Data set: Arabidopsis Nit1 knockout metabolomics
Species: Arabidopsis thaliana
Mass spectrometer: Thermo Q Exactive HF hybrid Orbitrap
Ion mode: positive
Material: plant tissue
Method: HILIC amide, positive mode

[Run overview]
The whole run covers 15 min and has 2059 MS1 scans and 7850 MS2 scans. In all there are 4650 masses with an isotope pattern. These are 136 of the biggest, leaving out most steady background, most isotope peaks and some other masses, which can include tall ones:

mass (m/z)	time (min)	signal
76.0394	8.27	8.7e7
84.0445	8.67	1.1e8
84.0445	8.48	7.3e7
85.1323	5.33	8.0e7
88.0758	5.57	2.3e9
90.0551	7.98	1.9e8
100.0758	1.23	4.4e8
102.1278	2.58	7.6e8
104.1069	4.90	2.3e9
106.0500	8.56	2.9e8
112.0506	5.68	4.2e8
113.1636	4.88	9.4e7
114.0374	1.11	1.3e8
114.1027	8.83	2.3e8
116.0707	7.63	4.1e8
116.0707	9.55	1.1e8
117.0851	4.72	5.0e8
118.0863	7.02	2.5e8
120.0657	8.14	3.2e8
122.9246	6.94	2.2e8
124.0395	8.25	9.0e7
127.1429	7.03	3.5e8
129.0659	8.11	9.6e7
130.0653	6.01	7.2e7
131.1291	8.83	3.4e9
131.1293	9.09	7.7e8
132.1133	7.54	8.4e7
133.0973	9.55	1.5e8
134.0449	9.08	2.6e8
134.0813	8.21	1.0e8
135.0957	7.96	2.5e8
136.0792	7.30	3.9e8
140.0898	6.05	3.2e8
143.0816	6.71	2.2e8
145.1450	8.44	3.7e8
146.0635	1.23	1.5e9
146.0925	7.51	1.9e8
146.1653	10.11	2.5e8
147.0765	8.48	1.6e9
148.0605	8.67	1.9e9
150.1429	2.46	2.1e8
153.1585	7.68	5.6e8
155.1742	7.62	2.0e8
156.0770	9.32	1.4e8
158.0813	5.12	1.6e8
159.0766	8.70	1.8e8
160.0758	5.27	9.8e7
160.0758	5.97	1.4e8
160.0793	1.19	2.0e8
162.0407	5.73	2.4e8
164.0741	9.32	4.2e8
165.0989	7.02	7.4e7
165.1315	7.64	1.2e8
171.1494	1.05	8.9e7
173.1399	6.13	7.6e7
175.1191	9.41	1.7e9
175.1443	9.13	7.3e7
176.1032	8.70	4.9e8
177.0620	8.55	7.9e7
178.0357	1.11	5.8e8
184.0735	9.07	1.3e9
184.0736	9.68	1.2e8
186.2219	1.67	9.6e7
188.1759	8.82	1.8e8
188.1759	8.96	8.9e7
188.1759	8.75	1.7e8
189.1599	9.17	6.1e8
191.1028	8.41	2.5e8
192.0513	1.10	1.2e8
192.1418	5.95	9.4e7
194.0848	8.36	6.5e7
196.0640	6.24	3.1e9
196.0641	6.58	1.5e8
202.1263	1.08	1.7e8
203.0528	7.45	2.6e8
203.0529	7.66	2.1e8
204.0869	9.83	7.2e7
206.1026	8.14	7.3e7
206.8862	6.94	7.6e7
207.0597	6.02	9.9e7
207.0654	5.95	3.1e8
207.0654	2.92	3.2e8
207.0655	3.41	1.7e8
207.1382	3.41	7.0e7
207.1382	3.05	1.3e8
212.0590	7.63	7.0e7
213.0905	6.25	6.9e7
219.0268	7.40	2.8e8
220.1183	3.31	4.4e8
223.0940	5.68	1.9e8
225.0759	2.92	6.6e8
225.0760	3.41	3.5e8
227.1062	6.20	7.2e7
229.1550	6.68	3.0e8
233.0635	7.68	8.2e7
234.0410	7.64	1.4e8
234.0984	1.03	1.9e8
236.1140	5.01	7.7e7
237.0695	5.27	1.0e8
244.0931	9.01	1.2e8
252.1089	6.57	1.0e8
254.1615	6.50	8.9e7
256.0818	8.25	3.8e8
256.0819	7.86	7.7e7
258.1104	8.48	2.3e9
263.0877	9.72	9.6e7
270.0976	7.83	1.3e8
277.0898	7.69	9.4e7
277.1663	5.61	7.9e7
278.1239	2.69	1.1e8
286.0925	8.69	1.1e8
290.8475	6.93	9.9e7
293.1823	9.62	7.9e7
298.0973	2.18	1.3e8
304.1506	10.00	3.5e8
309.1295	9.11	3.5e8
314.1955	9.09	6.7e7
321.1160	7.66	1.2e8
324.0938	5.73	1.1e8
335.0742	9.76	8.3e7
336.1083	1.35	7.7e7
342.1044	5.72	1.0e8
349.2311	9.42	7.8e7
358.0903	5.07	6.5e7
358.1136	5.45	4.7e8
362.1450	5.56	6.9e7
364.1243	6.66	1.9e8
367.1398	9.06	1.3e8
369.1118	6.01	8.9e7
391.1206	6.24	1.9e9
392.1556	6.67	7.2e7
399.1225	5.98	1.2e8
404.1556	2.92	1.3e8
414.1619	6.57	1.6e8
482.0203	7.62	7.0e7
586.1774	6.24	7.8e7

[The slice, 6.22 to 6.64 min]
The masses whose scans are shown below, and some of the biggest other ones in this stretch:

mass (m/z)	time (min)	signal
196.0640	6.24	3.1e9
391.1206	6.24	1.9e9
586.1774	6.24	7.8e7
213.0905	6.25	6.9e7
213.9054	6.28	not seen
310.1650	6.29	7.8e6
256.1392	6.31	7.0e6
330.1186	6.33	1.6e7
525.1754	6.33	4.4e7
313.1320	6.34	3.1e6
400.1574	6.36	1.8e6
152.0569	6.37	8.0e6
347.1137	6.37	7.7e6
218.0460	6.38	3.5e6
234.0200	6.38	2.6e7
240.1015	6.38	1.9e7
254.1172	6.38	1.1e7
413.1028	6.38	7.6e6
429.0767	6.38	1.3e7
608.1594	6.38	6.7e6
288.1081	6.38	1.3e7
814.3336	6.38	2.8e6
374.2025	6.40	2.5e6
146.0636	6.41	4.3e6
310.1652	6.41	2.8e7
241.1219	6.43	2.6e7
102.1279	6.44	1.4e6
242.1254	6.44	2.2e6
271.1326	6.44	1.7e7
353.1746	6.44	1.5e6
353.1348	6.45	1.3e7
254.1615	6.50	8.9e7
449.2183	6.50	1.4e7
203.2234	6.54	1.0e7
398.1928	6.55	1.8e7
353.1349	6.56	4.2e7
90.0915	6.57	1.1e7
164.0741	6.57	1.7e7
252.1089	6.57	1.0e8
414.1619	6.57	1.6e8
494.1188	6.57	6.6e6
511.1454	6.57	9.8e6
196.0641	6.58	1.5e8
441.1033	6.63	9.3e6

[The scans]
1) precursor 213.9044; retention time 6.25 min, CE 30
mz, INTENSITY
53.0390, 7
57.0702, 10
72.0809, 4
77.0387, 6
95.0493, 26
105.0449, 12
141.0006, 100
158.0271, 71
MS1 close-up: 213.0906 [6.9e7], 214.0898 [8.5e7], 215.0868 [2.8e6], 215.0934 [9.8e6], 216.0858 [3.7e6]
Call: Unassigned.

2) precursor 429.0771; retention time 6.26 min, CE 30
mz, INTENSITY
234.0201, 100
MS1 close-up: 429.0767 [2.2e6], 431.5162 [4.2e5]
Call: Tentative composition C12H26KN2O8S2+. Another ion of the same compound would help confirm this.
Fragment ions:
234.0201 C6H13KNO4S+

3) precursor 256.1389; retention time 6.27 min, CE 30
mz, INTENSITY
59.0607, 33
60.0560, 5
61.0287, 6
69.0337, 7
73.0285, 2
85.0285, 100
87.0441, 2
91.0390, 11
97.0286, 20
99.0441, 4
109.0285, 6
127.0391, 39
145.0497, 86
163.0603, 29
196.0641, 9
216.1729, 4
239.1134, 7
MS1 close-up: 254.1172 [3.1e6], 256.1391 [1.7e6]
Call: [M+NH4]+ of C9H18O7; a weak lead is 2-Hydroxypropyl beta-D-glucopyranoside, CC(O)COC1OC(CO)C(O)C(O)C1O or something close to it.
Fragment ions:
239.1134 C9H19O7+
163.0603 C6H11O5+
145.0497 C6H9O4+
127.0391 C6H7O3+
109.0285 C6H5O2+
99.0441 C5H7O2+
97.0286 C5H5O2+
91.0390 C3H7O3+
85.0285 C4H5O2+
69.0337 C4H5O+
61.0287 C2H5O2+
Candidates for C9H18O7 [M+NH4]+, with the chance of each:
0.24 2-Hydroxypropyl beta-D-glucopyranoside, CC(O)COC1OC(CO)C(O)C(O)C1O
0.76 something else

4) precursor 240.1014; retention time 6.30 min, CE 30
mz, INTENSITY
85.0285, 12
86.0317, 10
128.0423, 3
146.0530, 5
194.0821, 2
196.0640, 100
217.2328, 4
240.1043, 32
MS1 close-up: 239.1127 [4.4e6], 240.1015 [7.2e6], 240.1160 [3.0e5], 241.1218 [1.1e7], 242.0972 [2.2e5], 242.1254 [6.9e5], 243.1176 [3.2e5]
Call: Formula candidates: C7H18N3O4S+, score 0.68. If right, neutral C7H17N3O4S, [M+H]+. Assuming C7H18N3O4S+: fragment formulas: 196.0640 C6H14NO4S+, 85.0285 C4H5O2+.

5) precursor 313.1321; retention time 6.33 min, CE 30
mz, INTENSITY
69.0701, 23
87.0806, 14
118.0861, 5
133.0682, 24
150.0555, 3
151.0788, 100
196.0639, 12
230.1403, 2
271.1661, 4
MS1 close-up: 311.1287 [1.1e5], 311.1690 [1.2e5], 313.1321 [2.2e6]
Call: Ion C12H25O7S+, likely [M+H]+ of C12H24O7S; structure open.
Fragment ions:
151.0788 C6H15O2S+
133.0682 C6H13OS+
87.0806 C5H11O+
69.0701 C5H9+
Candidates for C12H24O7S [M+H]+, with the chance of each:
0.14 C[S+]([O-])CCCCCOC1OC(CO)C(O)C(O)C1O (in silico)
0.86 something else

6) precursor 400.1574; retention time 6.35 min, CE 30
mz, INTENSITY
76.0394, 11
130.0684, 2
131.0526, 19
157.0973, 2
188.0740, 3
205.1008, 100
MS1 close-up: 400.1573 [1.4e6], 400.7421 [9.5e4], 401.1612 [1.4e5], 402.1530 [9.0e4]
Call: By mass alone: 76.0394 C2H6NO2+.

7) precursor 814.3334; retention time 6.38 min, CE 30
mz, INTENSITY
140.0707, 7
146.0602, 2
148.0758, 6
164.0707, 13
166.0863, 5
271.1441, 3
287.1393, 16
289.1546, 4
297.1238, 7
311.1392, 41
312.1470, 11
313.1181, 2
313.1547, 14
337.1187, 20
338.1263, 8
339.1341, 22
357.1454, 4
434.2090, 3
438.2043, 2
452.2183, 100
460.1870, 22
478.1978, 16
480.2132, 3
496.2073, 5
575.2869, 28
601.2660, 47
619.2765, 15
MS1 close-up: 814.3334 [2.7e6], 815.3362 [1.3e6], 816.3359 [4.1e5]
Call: By mass alone: 166.0863 C9H12NO2+, 140.0707 C7H10NO2+.

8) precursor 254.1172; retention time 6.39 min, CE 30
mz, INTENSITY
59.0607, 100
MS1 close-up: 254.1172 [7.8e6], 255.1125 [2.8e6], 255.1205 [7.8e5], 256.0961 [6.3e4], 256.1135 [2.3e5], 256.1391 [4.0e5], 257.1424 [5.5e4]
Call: Tentative composition C8H20N3O4S+. This scan alone may not settle the call.
Fragment ions:
59.0607 C2H7N2+

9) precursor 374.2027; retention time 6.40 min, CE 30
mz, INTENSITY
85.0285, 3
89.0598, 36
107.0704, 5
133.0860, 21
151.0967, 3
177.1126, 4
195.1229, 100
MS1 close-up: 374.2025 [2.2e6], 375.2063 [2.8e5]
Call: [M+NH4]+ of C14H28O10; a weak lead is OCCOCCOCCOCCOC1OC(CO)C(O)C(O)C1O or something close to it.
Fragment ions:
195.1229 C8H19O5+
177.1126 C8H17O4+
133.0860 C6H13O3+
107.0704 C4H11O3+
89.0598 C4H9O2+

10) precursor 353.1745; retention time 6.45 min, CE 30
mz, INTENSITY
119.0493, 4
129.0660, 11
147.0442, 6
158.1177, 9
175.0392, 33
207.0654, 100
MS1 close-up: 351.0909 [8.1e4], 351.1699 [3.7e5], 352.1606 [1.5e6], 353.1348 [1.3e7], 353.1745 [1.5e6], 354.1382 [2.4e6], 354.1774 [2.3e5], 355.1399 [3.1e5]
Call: By mass alone: 158.1177 C8H16NO2+, 129.0660 C5H9N2O2+. Formula candidates: C22H25O4+, score 0.19; C14H29N2O6S+, score 0.10. The spectrum may be mixed.

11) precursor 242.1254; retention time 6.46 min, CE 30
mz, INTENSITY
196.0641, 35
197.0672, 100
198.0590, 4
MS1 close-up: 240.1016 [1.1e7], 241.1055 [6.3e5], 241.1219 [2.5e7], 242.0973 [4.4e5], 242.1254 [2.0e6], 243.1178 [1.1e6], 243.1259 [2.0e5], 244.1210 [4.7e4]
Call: Composition C8H21N2O4S+; not identified further. What was isolated is the M+1 isotope of that ion.

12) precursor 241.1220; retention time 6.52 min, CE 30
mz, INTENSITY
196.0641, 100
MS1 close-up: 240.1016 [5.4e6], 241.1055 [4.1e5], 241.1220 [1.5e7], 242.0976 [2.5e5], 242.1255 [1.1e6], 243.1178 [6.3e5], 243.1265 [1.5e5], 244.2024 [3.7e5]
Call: Composition C8H21N2O4S+; not identified further. This scan alone may not settle the call.
Fragment ions:
196.0641 C6H14NO4S+

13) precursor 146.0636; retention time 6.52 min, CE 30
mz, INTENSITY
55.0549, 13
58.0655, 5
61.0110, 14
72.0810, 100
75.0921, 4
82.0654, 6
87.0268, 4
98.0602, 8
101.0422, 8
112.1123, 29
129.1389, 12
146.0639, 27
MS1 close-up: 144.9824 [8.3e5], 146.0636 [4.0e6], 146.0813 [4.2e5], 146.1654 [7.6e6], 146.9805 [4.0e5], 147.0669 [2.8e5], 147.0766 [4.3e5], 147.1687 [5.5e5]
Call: Ion C6H12NOS+, likely [M+H]+ of C6H11NOS; structure open. The spectrum may be mixed.
Fragment ions:
146.0639 C6H12NOS+ precursor
101.0422 C5H9S+
98.0602 C5H8NO+
87.0268 C4H7S+
82.0654 C5H8N+
72.0810 C4H10N+
61.0110 C2H5S+
58.0655 C3H8N+
55.0549 C4H7+
Candidates for C6H11NOS [M+H]+, with the chance of each:
0.07 2-propan-2-yl-1,3-thiazolidin-4-one, CC(C)C1NC(=O)CS1
0.05 6,6-dimethylthiomorpholin-3-one, CC1(C)CNC(=O)CS1
0.04 2-propyl-1,3-thiazolidin-4-one, CCCC1NC(=O)CS1
0.84 something else

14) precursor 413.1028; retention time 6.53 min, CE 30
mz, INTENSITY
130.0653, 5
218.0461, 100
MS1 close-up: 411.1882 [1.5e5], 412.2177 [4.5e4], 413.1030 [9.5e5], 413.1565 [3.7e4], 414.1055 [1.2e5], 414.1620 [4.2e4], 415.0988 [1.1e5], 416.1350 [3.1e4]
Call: [2M+Na]+ of C6H13NO4S; a weak lead is MES, O=S(=O)(O)CCN1CCOCC1 or something close to it. Another ion of the same compound would help confirm this.
Fragment ions:
218.0461 C6H13NNaO4S+
130.0653 C9H8N+

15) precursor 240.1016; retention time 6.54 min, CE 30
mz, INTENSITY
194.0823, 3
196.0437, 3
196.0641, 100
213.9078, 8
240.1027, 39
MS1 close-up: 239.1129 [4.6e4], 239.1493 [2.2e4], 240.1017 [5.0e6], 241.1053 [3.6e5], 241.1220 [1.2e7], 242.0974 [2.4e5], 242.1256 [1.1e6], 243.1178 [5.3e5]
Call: Formula candidates: C7H18N3O4S+, score 0.44.

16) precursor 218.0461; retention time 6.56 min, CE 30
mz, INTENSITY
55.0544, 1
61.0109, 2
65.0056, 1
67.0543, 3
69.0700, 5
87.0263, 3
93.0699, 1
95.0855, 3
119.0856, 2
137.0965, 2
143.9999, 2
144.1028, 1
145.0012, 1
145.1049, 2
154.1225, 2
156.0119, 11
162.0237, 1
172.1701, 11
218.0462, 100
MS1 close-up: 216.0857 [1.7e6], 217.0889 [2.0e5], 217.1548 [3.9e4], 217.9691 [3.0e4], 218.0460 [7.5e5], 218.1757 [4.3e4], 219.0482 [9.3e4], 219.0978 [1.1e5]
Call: Comes out with scan 14, and together they fit one molecule, C6H13NO4S, as [2M+Na]+ there and [M+Na]+ here. That would make the ion C6H13NNaO4S+.

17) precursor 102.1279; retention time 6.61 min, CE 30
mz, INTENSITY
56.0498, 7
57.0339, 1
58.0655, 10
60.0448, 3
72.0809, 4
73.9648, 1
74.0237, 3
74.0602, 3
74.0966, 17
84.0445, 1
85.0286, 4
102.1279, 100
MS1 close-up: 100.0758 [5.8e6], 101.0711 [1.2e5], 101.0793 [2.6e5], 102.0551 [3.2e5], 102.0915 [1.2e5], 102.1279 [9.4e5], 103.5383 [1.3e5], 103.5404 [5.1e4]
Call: Tentatively Triethylamine, CCN(CC)CC (C6H15N, [M+H]+).
Fragment ions:
102.1279 C6H16N+ precursor
74.0966 C4H12N+
72.0809 C4H10N+
58.0655 C3H8N+
Candidates for C6H15N [M+H]+, with the chance of each:
0.51 Triethylamine, CCN(CC)CC
0.49 something else

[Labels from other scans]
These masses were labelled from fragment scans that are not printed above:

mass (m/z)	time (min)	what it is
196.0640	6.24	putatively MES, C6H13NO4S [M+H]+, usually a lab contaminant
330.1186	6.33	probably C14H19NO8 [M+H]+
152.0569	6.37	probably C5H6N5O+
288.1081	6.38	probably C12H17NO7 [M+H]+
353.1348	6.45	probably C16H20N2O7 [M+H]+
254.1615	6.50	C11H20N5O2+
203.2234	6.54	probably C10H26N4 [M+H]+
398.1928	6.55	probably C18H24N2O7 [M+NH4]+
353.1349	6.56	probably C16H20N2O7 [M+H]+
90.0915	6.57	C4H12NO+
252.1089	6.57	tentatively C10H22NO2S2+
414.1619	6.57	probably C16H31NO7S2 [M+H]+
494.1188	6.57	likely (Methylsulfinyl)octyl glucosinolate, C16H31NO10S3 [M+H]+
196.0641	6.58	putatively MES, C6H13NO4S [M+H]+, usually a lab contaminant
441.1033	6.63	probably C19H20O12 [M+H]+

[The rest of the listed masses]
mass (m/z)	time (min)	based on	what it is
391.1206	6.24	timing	probably [2M+H]+ of the molecule that gives 196.0640 (putatively MES), usually a lab contaminant
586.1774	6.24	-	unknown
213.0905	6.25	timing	probably [M+NH4]+ of the molecule that gives 196.0640 (putatively MES), usually a lab contaminant
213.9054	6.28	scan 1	unknown
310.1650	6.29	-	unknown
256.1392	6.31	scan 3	tentatively 2-Hydroxypropyl beta-D-glucopyranoside or an isomer, C9H18O7 [M+NH4]+
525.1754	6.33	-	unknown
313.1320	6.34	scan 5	probably C12H24O7S [M+H]+
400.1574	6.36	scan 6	unknown
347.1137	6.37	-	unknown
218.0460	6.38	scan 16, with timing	probably [M+Na]+ of the molecule that gives 413.1028 (tentatively MES or an isomer), usually a lab contaminant
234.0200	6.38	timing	probably [M+K]+ of the molecule that gives 413.1028 (tentatively MES or an isomer), usually a lab contaminant
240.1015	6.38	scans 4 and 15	unknown
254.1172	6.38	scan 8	tentatively C8H20N3O4S+
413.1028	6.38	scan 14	tentatively MES or an isomer, C6H13NO4S [2M+Na]+, usually a lab contaminant
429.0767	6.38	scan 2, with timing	probably [2M+K]+ of the molecule that gives 413.1028 (tentatively MES or an isomer), usually a lab contaminant
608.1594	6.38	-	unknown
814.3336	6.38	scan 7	unknown
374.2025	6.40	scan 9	tentatively OCCOCCOCCOCCOC1OC(CO)C(O)C(O)C1O or an isomer, C14H28O10 [M+NH4]+, usually a lab contaminant
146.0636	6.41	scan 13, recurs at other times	probably C6H11NOS [M+H]+ (the spectrum may be mixed) (perhaps background, or a peak's tail)
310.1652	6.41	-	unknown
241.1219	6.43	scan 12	probably C8H21N2O4S+
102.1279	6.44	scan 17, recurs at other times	tentatively Triethylamine, C6H15N [M+H]+, usually a lab contaminant (perhaps background, or a peak's tail)
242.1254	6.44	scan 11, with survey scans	probably an isotope peak of 241.1219
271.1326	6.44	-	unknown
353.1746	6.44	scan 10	unknown
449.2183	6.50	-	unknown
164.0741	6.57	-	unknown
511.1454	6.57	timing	probably [M+NH4]+ of the molecule that gives 494.1188 (likely (Methylsulfinyl)octyl glucosinolate)

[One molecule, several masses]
- At 6.24 min, 3 masses probably come from one molecule, putatively MES (C6H13NO4S), usually a lab contaminant: 196.0640 [M+H]+, 213.0905 [M+NH4]+ and 391.1206 [2M+H]+.
- At 6.38 min, 4 masses probably come from one molecule, tentatively MES or an isomer (C6H13NO4S), usually a lab contaminant: 413.1028 [2M+Na]+, 218.0460 [M+Na]+, 234.0200 [M+K]+ and 429.0767 [2M+K]+.
- At 6.57 min, 2 masses probably come from one molecule, likely (Methylsulfinyl)octyl glucosinolate (C16H31NO10S3): 494.1188 [M+H]+ and 511.1454 [M+NH4]+.